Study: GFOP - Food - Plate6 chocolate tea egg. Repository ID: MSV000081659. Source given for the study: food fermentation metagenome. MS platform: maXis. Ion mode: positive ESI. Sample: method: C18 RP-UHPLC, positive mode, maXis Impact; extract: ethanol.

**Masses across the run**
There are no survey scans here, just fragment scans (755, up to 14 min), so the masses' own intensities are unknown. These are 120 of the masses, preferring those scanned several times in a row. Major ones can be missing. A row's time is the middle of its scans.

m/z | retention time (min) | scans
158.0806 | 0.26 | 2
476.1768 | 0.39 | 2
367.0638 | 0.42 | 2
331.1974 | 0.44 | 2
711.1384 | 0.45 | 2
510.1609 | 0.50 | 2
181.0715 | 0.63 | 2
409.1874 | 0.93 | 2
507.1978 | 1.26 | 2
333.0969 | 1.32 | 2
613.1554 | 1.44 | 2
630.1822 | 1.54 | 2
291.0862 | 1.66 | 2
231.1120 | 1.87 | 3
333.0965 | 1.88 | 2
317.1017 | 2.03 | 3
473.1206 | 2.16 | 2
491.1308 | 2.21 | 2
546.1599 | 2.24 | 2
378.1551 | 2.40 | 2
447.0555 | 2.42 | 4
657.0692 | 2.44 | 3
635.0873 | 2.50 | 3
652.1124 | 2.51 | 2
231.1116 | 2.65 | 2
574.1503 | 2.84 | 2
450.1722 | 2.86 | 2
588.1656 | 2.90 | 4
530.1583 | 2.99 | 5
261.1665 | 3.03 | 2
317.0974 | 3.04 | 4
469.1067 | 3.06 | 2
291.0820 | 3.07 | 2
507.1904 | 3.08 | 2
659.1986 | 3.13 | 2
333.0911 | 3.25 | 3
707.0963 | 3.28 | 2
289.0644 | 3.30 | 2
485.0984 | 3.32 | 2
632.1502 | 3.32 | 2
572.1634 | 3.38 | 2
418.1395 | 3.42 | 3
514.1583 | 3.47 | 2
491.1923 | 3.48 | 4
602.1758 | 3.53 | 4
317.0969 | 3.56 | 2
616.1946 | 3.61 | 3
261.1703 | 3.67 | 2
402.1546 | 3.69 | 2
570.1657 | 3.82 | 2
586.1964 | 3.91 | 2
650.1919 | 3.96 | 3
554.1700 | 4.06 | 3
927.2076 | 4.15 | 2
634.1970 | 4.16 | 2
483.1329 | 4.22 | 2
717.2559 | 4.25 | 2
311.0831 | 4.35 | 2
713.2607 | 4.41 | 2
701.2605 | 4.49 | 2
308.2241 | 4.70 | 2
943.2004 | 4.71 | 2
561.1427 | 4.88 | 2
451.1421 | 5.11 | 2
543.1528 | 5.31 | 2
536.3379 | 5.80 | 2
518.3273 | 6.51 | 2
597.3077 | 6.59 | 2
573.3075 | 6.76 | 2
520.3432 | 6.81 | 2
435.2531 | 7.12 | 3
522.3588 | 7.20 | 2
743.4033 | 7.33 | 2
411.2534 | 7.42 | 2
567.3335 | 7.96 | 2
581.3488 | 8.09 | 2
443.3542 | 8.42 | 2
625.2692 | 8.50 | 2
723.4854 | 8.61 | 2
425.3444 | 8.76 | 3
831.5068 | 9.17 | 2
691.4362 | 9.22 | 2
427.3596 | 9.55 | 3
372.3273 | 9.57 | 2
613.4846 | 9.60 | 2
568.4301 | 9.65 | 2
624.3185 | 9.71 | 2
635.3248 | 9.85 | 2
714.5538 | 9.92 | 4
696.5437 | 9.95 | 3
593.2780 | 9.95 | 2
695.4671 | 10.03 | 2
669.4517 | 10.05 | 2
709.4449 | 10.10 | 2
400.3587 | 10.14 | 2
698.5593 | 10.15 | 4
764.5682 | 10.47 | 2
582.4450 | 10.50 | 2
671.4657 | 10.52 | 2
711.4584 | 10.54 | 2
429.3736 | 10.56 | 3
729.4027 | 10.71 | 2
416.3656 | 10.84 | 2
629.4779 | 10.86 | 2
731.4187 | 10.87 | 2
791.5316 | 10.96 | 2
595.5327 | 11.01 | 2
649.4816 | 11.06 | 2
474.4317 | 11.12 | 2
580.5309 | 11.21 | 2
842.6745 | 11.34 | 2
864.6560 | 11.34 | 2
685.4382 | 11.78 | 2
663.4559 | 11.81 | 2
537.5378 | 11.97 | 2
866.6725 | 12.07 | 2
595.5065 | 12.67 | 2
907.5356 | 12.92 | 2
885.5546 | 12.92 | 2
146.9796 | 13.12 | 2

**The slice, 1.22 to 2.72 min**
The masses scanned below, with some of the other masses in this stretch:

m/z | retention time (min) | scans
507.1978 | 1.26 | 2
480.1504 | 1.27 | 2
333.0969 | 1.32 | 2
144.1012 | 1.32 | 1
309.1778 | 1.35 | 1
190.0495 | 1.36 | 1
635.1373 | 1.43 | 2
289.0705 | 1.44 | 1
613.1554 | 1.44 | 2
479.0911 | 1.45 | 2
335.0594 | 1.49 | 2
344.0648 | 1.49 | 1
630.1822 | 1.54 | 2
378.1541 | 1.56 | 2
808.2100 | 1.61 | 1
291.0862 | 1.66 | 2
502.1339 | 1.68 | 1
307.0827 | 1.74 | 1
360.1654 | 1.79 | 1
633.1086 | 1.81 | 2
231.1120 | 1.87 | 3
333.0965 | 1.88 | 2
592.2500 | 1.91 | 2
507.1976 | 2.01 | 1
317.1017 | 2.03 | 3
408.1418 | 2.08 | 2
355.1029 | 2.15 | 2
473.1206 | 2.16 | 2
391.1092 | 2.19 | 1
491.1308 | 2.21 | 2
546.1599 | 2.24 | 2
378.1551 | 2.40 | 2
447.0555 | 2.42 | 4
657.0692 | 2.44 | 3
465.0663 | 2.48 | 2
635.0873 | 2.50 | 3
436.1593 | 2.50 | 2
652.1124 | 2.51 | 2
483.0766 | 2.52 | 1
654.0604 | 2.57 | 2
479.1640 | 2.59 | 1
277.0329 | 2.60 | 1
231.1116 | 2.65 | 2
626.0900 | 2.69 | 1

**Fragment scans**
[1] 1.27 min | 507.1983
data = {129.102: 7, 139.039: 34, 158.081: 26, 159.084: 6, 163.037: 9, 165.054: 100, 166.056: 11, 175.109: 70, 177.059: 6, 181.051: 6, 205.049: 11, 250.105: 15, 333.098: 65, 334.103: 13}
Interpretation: C24H31N2O10+; most likely C24H30N2O10 as [M+H]+. No structure assigned.
Annotated peaks:
  333.098 = C17H17O7+
  250.105 = C13H16NO4+
  205.049 = C11H9O4+
  181.051 = C9H9O4+
  175.109 = C7H15N2O3+
  165.054 = C9H9O3+
  163.037 = C9H7O3+
  158.081 = C7H12NO3+
  139.039 = C7H7O3+
  129.102 = C6H13N2O+

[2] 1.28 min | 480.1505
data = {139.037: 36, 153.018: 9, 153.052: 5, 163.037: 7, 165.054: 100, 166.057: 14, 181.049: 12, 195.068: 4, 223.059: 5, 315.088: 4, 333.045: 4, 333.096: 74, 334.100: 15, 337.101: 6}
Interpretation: No formula scored well. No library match.

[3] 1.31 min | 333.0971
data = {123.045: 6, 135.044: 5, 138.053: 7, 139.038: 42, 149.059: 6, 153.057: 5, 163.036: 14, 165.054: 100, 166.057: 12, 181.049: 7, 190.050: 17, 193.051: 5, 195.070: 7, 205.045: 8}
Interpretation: C17H17O7+; most likely C17H16O7 as [M+H]+. No structure assigned.
Annotated peaks:
  193.051 = C10H9O4+
  181.049 = C9H9O4+
  165.054 = C9H9O3+
  149.059 = C9H9O2+
  139.038 = C7H7O3+
  135.044 = C8H7O2+
  123.045 = C7H7O2+

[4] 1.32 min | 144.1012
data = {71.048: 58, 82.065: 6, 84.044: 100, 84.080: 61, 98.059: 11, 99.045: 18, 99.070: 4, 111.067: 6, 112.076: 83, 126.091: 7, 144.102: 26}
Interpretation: The ion is C7H14NO2+.
Annotated peaks:
  144.102 = precursor
  126.091 = C7H12NO+ (H2O lost)
  112.076 = C6H10NO+ (CH4O lost)
  99.045 = C5H7O2+ (C2H7N lost)
  98.059 = C5H8NO+ (C2H6O lost)
  84.080 = C5H10N+ (C2H4O2 lost)
  84.044 = C4H6NO+ (C3H8O lost)
  82.065 = C5H8N+ (C2H6O2 lost)
  71.048 = C4H7O+ (C3H7NO lost)

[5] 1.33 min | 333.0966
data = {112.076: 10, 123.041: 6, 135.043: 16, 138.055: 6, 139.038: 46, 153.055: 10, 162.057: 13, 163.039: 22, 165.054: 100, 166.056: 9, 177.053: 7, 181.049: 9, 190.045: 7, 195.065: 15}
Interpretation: C17H17O7+; most likely C17H16O7 as [M+H]+. No structure assigned.
Annotated peaks:
  195.065 = C10H11O4+
  181.049 = C9H9O4+
  177.053 = C10H9O3+
  165.054 = C9H9O3+
  163.039 = C9H7O3+
  153.055 = C8H9O3+
  139.038 = C7H7O3+
  135.043 = C8H7O2+

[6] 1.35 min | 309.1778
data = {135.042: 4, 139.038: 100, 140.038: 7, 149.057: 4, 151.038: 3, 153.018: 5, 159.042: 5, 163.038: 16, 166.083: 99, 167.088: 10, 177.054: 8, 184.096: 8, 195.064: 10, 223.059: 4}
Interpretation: Ion formula probably C14H26N2NaO4+.
Annotated peaks:
  195.064 = C8H12NaO4+
  166.083 = C7H13NNaO2+
  153.018 = C7H5O4+
  139.038 = C7H7O3+

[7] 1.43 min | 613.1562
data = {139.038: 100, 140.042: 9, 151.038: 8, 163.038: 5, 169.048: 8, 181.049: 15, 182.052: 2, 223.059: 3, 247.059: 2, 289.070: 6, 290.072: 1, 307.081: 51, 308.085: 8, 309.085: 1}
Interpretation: The ion is C30H29O14+. Class: Flavonoids.
Annotated peaks:
  307.081 = C15H15O7+
  289.070 = C15H13O6+
  181.049 = C9H9O4+
  169.048 = C8H9O4+
  163.038 = C9H7O3+
  151.038 = C8H7O3+
  139.038 = C7H7O3+

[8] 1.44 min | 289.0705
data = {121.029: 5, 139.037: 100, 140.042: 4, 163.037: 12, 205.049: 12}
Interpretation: The ion is C15H13O6+. This scan alone may not settle the call. Much of the strong signal is not assigned to this ion.

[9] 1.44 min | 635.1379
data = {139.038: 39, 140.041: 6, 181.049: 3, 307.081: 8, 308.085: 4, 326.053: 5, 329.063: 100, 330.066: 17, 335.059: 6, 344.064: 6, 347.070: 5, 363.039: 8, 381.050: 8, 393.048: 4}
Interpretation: The ion is C30H28NaO14+.
Annotated peaks:
  393.048 = C17H13O11+

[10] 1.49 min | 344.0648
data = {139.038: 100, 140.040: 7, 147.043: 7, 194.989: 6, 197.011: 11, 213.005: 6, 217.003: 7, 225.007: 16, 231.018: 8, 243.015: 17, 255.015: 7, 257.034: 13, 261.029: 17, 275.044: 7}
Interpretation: Ranked ion formulas (unconfirmed): C13H15ClN3O6+ 0.15. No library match.

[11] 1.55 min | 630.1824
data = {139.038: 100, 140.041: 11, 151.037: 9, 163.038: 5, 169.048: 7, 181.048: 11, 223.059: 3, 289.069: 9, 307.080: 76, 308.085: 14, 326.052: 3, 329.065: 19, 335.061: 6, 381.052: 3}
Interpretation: The ion is C30H32NO14+. Class: Flavonoids.
Annotated peaks:
  335.061 = C12H15O11+
  329.065 = C17H13O7+
  307.080 = C15H15O7+
  289.069 = C15H13O6+
  181.048 = C9H9O4+
  169.048 = C8H9O4+
  163.038 = C9H7O3+
  151.037 = C8H7O3+
  139.038 = C7H7O3+

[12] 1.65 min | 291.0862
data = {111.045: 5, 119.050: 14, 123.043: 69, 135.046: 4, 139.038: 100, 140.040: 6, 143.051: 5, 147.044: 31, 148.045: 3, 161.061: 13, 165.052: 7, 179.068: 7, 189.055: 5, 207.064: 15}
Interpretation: [M+H]+ of epicatechin (C15H14O6); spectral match. Oc1cc(O)cc2c1CC(O)C(c1ccc(O)c(O)c1)O2 Alternative with the same formula: 3`,4,4`,5,7-Pentahydroxyflavan (Oc1cc(O)c2c(c1)OC(c1ccc(O)c(O)c1)CC2O).
Annotated peaks:
  207.064 = C11H11O4+ (C4H4O2 lost)
  189.055 = C11H9O3+
  179.068 = C10H11O3+
  165.052 = C9H9O3+
  147.044 = C9H7O2+
  143.051 = C10H7O+
  139.038 = C7H7O3+
  135.046 = C8H7O2+
  123.043 = C7H7O2+
  119.050 = C8H7O+
  111.045 = C6H7O2+

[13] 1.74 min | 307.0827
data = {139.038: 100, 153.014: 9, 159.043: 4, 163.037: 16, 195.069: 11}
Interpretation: [M+H]+ of C15H14O7; probably Epigallocatechin, Oc1cc(O)c2c(c1)OC(c1cc(O)c(O)c(O)c1)C(O)C2 or a near isomer.
Annotated peaks:
  163.037 = C9H7O3+
  159.043 = C10H7O2+
  139.038 = C7H7O3+
Chance of each structure for C15H14O7 [M+H]+:
  0.19 Epigallocatechin, Oc1cc(O)c2c(c1)OC(c1cc(O)c(O)c(O)c1)C(O)C2
  0.03 Oc1cc(O)c2c(c1)OC(c1cc(O)c(O)cc1O)C(O)C2
  0.78 other

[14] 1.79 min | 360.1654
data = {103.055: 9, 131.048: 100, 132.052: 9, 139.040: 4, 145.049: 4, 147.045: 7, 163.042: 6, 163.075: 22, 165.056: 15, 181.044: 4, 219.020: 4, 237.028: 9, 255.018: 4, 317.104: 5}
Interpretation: [M+NH4]+ of C16H22O8; probably coniferin, COc1cc(C=CCO)ccc1OC1OC(CO)C(O)C(O)C1O or a near isomer.
Annotated peaks:
  165.056 = C9H9O3+
  163.075 = C10H11O2+
  147.045 = C9H7O2+
  145.049 = C6H9O4+
  131.048 = C9H7O+
  103.055 = C8H7+
Chance of each structure for C16H22O8 [M+NH4]+:
  0.38 coniferin, COc1cc(C=CCO)ccc1OC1OC(CO)C(O)C(O)C1O
  0.08 COc1cc(C=CCOC2OC(CO)C(O)C(O)C2O)ccc1O
  0.54 other

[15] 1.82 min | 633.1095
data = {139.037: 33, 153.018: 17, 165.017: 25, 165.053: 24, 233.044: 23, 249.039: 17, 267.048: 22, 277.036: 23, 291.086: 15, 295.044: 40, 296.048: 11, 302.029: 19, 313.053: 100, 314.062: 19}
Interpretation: C28H25O17+; most likely C28H24O17 as [M+H]+. No structure assigned.
Annotated peaks:
  313.053 = C13H13O9+
  295.044 = C13H11O8+
  291.086 = C15H15O6+
  277.036 = C13H9O7+
  267.048 = C12H11O7+
  249.039 = C12H9O6+
  233.044 = C12H9O5+
  165.053 = C9H9O3+
  165.017 = C8H5O4+
  153.018 = C7H5O4+
  139.037 = C7H7O3+
Chance of each structure for C28H24O17 [M+H]+:
  0.37 O=C(OC1Cc2c(O)cc3c(c2OC1c1cc(O)c(O)c(O)c1)C1(O)C(=O)OC(C(O)CO)C1(O)O3)c1cc(O)c(O)c(O)c1
  0.03 O=C1OC(C(O)COc2c(O)cc(O)c3c2OC(c2cc(O)c(O)c(O)c2)C(OC(=O)c2cc(O)c(O)c(O)c2)C3)C(O)=C1O
  0.60 other

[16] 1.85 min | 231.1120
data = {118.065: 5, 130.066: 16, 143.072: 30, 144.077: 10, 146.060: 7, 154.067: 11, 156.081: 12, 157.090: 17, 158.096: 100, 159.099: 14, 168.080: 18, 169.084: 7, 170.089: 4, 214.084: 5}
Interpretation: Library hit: Tetrahydroharman-3-carboxylic acid; C13H14N2O2; [M+H]+; CC1NC(C(=O)O)Cc2c1[nH]c1ccccc21. Regioisomers cannot be ruled out by MS2.
Annotated peaks:
  214.084 = C13H12NO2+ (NH3 lost)
  168.080 = C12H10N+ (CH5NO2 lost)
  158.096 = C11H12N+ (C2H3NO2 lost)
  156.081 = C11H10N+ (C2H5NO2 lost)
  154.067 = C11H8N+ (C2H7NO2 lost)
  146.060 = C9H8NO+ (C4H7NO lost)
  130.066 = C9H8N+ indolylmethyl (quinolinium)
  118.065 = C8H8N+

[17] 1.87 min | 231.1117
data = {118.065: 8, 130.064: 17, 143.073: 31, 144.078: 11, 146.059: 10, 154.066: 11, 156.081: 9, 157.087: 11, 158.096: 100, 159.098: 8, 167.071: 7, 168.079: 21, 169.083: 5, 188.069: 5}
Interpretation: C13H14N2O2, seen as [M+H]+. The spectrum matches Tetrahydroharman-3-carboxylic acid, CC1NC(C(=O)O)Cc2c1[nH]c1ccccc21 (MSI level 2). A positional isomer or stereoisomer could give the same spectrum.
Annotated peaks:
  188.069 = C11H10NO2+ (C2H5N lost)
  168.079 = C12H10N+ (CH5NO2 lost)
  158.096 = C11H12N+ (C2H3NO2 lost)
  156.081 = C11H10N+ (C2H5NO2 lost)
  154.066 = C11H8N+ (C2H7NO2 lost)
  146.059 = C9H8NO+ (C4H7NO lost)
  130.064 = C9H8N+ indolylmethyl (quinolinium)
  118.065 = C8H8N+

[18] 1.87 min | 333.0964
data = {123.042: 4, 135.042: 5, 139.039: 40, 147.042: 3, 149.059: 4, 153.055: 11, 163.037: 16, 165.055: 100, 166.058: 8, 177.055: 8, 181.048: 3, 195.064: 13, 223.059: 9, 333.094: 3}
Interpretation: C17H17O7+; most likely C17H16O7 as [M+H]+. No structure assigned.
Annotated peaks:
  333.094 = precursor
  223.059 = C11H11O5+
  195.064 = C10H11O4+
  177.055 = C10H9O3+
  165.055 = C9H9O3+
  163.037 = C9H7O3+
  153.055 = C8H9O3+
  149.059 = C9H9O2+
  139.039 = C7H7O3+
  135.042 = C8H7O2+

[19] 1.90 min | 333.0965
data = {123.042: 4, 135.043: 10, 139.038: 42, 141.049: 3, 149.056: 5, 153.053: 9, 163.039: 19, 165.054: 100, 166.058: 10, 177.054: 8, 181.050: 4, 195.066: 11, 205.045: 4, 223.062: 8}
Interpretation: C17H17O7+; most likely C17H16O7 as [M+H]+. No structure assigned.
Annotated peaks:
  223.062 = C11H11O5+
  195.066 = C10H11O4+
  177.054 = C10H9O3+
  165.054 = C9H9O3+
  163.039 = C9H7O3+
  153.053 = C8H9O3+
  139.038 = C7H7O3+
  135.043 = C8H7O2+

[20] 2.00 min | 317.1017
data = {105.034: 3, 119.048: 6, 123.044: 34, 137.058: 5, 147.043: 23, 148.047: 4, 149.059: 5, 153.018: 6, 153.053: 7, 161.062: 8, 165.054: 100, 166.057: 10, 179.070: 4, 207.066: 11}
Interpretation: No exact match. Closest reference: 3`,4,4`,5,7-Pentahydroxyflavan, Oc1cc(O)c2c(c1)OC(c1ccc(O)c(O)c1)CC2O ([M+H]+ 291.0863), shifted by +26.0157 (+C2H2). (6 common, 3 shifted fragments) So [M+H]+ of C17H16O6. Likely change: C2H2 more (two carbons and a double bond). The formula is firmer than the structure.
Annotated peaks:
  207.066 = C11H11O4+
  179.070 = C10H11O3+
  165.054 = C9H9O3+
  153.053 = C8H9O3+
  149.059 = C9H9O2+
  147.043 = C9H7O2+
  137.058 = C8H9O2+
  123.044 = C7H7O2+
  119.048 = C8H7O+

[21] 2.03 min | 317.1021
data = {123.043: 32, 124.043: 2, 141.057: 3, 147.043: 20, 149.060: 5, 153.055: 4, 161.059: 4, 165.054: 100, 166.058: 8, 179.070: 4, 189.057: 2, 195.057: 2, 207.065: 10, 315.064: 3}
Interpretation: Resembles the [M+H]+ spectrum of 3`,4,4`,5,7-Pentahydroxyflavan (Oc1cc(O)c2c(c1)OC(c1ccc(O)c(O)c1)CC2O, m/z 291.0863); the precursor differs by +C2H2. (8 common, 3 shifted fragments) Ion C17H17O6+, neutral C17H16O6. Suggests C2H2 more (two carbons and a double bond). The scaffold is a hypothesis.
Annotated peaks:
  207.065 = C11H11O4+
  179.070 = C10H11O3+
  165.054 = C9H9O3+
  161.059 = C10H9O2+
  153.055 = C8H9O3+
  149.060 = C9H9O2+
  147.043 = C9H7O2+
  123.043 = C7H7O2+

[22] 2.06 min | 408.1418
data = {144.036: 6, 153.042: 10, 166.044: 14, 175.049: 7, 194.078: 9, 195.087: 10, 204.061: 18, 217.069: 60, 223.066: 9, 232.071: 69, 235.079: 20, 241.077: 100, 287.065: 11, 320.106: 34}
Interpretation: Ranked ion formulas (unconfirmed): C18H22N3O8+ 0.37; C19H26N3O3S2+ 0.15. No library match.

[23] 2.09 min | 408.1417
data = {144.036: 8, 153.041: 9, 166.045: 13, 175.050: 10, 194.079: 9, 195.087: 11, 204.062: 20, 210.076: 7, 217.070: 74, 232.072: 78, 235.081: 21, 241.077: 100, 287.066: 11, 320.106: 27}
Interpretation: Ranked ion formulas (unconfirmed): C18H22N3O8+ 0.38; C19H26N3O3S2+ 0.15. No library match.

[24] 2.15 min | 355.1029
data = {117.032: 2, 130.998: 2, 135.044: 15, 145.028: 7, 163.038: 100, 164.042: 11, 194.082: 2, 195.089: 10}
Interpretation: Putatively Chlorogenic Acid (C16H18O9, [M+H]+): O=C(C=Cc1ccc(O)c(O)c1)OC1CC(O)(C(=O)O)CC(O)C1O Could also be Cryptochlorogenic acid (O=C(C=Cc1ccc(O)c(O)c1)OC1C(O)CC(O)(C(=O)O)CC1O).
Annotated peaks:
  163.038 = C9H7O3+
  145.028 = C9H5O2+
  135.044 = C8H7O2+
  117.032 = C8H5O+

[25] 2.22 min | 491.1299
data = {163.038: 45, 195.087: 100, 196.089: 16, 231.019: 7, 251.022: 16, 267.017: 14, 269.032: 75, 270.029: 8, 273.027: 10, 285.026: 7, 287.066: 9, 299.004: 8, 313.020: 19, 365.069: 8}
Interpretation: Ranked ion formulas (unconfirmed): C22H23N2O11+ 0.12. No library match.

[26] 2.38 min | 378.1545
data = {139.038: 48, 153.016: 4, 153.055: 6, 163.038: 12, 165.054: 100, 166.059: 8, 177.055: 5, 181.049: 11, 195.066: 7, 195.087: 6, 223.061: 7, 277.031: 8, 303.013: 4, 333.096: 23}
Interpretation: Ion formula probably C19H24NO7+.
Annotated peaks:
  333.096 = C17H17O7+ (C2H7N lost)
  277.031 = C13H9O7+
  223.061 = C11H11O5+
  195.087 = C7H15O6+
  195.066 = C10H11O4+
  181.049 = C9H9O4+
  177.055 = C10H9O3+
  165.054 = C9H9O3+
  163.038 = C9H7O3+
  153.055 = C8H9O3+
  139.038 = C7H7O3+

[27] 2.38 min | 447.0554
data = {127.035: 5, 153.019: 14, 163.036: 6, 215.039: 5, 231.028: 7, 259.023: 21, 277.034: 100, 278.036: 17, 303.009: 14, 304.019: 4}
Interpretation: The ion is C20H15O12+.
Annotated peaks:
  277.034 = C13H9O7+
  259.023 = C13H7O6+
  231.028 = C12H7O5+
  153.019 = C7H5O4+

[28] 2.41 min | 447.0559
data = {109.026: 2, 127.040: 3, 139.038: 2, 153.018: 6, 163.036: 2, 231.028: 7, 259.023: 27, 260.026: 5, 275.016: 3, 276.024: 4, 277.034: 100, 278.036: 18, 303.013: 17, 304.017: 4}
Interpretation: The ion is C20H15O12+.
Annotated peaks:
  277.034 = C13H9O7+
  259.023 = C13H7O6+
  231.028 = C12H7O5+
  153.018 = C7H5O4+

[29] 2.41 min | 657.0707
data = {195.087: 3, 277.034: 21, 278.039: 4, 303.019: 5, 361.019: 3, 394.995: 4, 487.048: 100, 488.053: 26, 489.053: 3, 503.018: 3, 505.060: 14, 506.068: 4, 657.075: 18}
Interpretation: C27H22NaO18+; most likely C27H22O18 as [M+Na]+. No structure assigned.
Chance of each structure for C27H22O18 [M+Na]+:
  0.11 Corilagin, O=C(OC1OC2COC(=O)c3cc(O)c(O)c(O)c3-c3c(cc(O)c(O)c3O)C(=O)OC(C2O)C1O)c1cc(O)c(O)c(O)c1
  0.08 O=C(OC(C(=O)CO)C1OC(=O)c2cc(O)c(O)c(O)c2-c2c(cc(O)c(O)c2O)C(=O)OCC1O)c1cc(O)c(O)c(O)c1
  0.06 sanguiin h4, O=C(OC1OC(CO)C(O)C2OC(=O)c3cc(O)c(O)c(O)c3-c3c(cc(O)c(O)c3O)C(=O)OC12)c1cc(O)c(O)c(O)c1
  0.04 Strictinin, O=C(OC1OC2COC(=O)c3cc(O)c(O)c(O)c3-c3c(cc(O)c(O)c3O)C(=O)OC2C(O)C1O)c1cc(O)c(O)c(O)c1
  0.04 Phyllanemblinin B, O=C(OC1OC(CO)C2OC(=O)c3cc(O)c(O)c(O)c3-c3c(cc(O)c(O)c3O)C(=O)OC1C2O)c1cc(O)c(O)c(O)c1
  0.67 other

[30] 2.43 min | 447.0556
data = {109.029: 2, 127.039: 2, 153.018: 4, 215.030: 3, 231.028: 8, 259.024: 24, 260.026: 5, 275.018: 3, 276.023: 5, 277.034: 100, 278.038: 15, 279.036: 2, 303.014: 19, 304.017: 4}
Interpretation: The ion is C20H15O12+.
Annotated peaks:
  277.034 = C13H9O7+
  259.024 = C13H7O6+
  231.028 = C12H7O5+

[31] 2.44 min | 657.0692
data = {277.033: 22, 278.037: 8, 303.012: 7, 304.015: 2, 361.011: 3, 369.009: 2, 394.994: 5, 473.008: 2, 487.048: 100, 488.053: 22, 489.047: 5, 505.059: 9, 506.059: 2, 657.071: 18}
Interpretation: C27H22NaO18+; most likely C27H22O18 as [M+Na]+. No structure assigned.
Chance of each structure for C27H22O18 [M+Na]+:
  0.11 Corilagin, O=C(OC1OC2COC(=O)c3cc(O)c(O)c(O)c3-c3c(cc(O)c(O)c3O)C(=O)OC(C2O)C1O)c1cc(O)c(O)c(O)c1
  0.08 O=C(OC(C(=O)CO)C1OC(=O)c2cc(O)c(O)c(O)c2-c2c(cc(O)c(O)c2O)C(=O)OCC1O)c1cc(O)c(O)c(O)c1
  0.06 sanguiin h4, O=C(OC1OC(CO)C(O)C2OC(=O)c3cc(O)c(O)c(O)c3-c3c(cc(O)c(O)c3O)C(=O)OC12)c1cc(O)c(O)c(O)c1
  0.04 Strictinin, O=C(OC1OC2COC(=O)c3cc(O)c(O)c(O)c3-c3c(cc(O)c(O)c3O)C(=O)OC2C(O)C1O)c1cc(O)c(O)c(O)c1
  0.04 Phyllanemblinin B, O=C(OC1OC(CO)C2OC(=O)c3cc(O)c(O)c(O)c3-c3c(cc(O)c(O)c3O)C(=O)OC1C2O)c1cc(O)c(O)c(O)c1
  0.67 other

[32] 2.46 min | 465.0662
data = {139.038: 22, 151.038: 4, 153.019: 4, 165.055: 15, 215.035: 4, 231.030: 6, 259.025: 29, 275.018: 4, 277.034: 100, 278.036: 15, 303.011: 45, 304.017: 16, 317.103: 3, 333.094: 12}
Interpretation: C20H17O13+; most likely C20H16O13 as [M+H]+. No structure assigned.
Annotated peaks:
  333.094 = C17H17O7+
  277.034 = C13H9O7+
  275.018 = C13H7O7+
  259.025 = C13H7O6+
  231.030 = C12H7O5+
  215.035 = C12H7O4+
  165.055 = C9H9O3+
  139.038 = C7H7O3+

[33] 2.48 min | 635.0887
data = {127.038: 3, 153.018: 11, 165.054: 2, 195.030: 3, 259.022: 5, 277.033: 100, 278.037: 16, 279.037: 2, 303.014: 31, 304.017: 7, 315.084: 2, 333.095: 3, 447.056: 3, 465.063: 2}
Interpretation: Elutes with scan 29, and the two masses fit one molecule, C27H22O18, as [M+Na]+ there and [M+H]+ here. So this ion is probably C27H23O18+.
Annotated peaks:
  277.033 = C13H9O7+
  259.022 = C13H7O6+
  153.018 = C7H5O4+

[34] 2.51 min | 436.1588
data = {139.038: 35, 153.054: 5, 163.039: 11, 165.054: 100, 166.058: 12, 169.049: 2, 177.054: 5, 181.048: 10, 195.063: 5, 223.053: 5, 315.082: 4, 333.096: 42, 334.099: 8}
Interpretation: Ranked ion formulas (unconfirmed): C19H27NNaO9+ 0.26. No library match.

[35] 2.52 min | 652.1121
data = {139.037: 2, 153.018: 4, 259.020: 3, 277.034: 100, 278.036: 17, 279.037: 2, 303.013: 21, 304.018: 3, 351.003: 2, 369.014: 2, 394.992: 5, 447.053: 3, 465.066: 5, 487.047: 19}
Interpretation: Comes out with scan 29, and the two masses fit one molecule, C27H22O18, as [M+Na]+ there and [M+NH4]+ here. Level 3: C27H22O18 | [M+NH4]+ | Corilagin or isomer | O=C(OC1OC2COC(=O)c3cc(O)c(O)c(O)c3-c3c(cc(O)c(O)c3O)C(=O)OC(C2O)C1O)c1cc(O)c(O)c(O)c1.
Annotated peaks:
  277.034 = C13H9O7+
  153.018 = C7H5O4+

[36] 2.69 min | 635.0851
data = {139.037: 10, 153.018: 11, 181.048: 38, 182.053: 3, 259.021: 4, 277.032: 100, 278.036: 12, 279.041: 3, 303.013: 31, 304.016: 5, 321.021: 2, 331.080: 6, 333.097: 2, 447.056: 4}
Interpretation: Elutes with scan 35, and the two masses fit one molecule, C27H22O18, as [M+NH4]+ there and [M+H]+ here. So this ion is probably C27H23O18+.
Annotated peaks:
  331.080 = C17H15O7+
  277.032 = C13H9O7+
  181.048 = C9H9O4+
  153.018 = C7H5O4+
  139.037 = C7H7O3+
Chance of each structure for C27H22O18 [M+H]+:
  0.21 Corilagin, O=C(OC1OC2COC(=O)c3cc(O)c(O)c(O)c3-c3c(cc(O)c(O)c3O)C(=O)OC(C2O)C1O)c1cc(O)c(O)c(O)c1
  0.07 Strictinin, O=C(OC1OC2COC(=O)c3cc(O)c(O)c(O)c3-c3c(cc(O)c(O)c3O)C(=O)OC2C(O)C1O)c1cc(O)c(O)c(O)c1
  0.72 other

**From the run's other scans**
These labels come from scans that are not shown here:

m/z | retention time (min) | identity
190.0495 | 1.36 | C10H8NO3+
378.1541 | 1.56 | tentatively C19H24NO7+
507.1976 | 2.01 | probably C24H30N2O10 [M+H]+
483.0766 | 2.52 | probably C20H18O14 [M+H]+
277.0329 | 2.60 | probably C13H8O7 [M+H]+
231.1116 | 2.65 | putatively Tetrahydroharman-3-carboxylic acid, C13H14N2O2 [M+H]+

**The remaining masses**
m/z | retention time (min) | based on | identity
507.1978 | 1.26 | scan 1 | probably C24H30N2O10 [M+H]+
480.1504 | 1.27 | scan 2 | not assigned
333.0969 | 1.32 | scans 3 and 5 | probably C17H16O7 [M+H]+
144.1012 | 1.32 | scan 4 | C7H14NO2+
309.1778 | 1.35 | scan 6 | tentatively C14H26N2NaO4+
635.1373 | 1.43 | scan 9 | C30H28NaO14+
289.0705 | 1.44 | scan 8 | probably C15H13O6+ (the spectrum may be mixed)
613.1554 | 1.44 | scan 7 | C30H29O14+
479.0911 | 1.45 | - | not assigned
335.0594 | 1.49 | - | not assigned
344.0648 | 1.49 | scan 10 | not assigned
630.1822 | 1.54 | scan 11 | C30H32NO14+
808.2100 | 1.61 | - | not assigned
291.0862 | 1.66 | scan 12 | putatively epicatechin or an isomer, C15H14O6 [M+H]+
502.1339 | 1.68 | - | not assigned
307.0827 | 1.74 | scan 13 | likely Epigallocatechin or an isomer, C15H14O7 [M+H]+
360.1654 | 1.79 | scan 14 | likely coniferin or an isomer, C16H22O8 [M+NH4]+
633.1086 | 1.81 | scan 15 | probably C28H24O17 [M+H]+
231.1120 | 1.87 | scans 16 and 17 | putatively Tetrahydroharman-3-carboxylic acid, C13H14N2O2 [M+H]+
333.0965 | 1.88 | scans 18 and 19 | probably C17H16O7 [M+H]+
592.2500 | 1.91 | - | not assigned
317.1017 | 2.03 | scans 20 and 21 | probably C17H16O6 [M+H]+
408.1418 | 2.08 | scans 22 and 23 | not assigned
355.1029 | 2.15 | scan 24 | putatively Chlorogenic Acid or an isomer, C16H18O9 [M+H]+
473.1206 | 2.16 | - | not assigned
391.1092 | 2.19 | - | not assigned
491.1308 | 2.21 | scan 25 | not assigned
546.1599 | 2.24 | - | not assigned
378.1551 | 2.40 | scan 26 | tentatively C19H24NO7+
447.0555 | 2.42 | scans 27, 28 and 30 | C20H15O12+
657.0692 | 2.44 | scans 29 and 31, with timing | probably [M+Na]+ of the molecule that gives 652.1124 (tentatively Corilagin or an isomer)
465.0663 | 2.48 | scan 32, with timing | probably [M+H-H2O]+ of the molecule that gives 483.0766 (C20H18O14)
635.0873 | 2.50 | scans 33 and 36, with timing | probably [M+H]+ of the molecule that gives 652.1124 (tentatively Corilagin or an isomer)
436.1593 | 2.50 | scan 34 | not assigned
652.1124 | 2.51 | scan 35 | tentatively Corilagin or an isomer, C27H22O18 [M+NH4]+
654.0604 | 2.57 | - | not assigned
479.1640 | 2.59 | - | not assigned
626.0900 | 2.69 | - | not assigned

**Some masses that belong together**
- At 2.51 min, 3 masses probably come from one molecule, tentatively Corilagin or an isomer (C27H22O18): 652.1124 [M+NH4]+, 635.0873 [M+H]+ and 657.0692 [M+Na]+.
- At 2.52 min, 2 masses probably come from one molecule, C20H18O14: 483.0766 [M+H]+ and 465.0663 [M+H-H2O]+.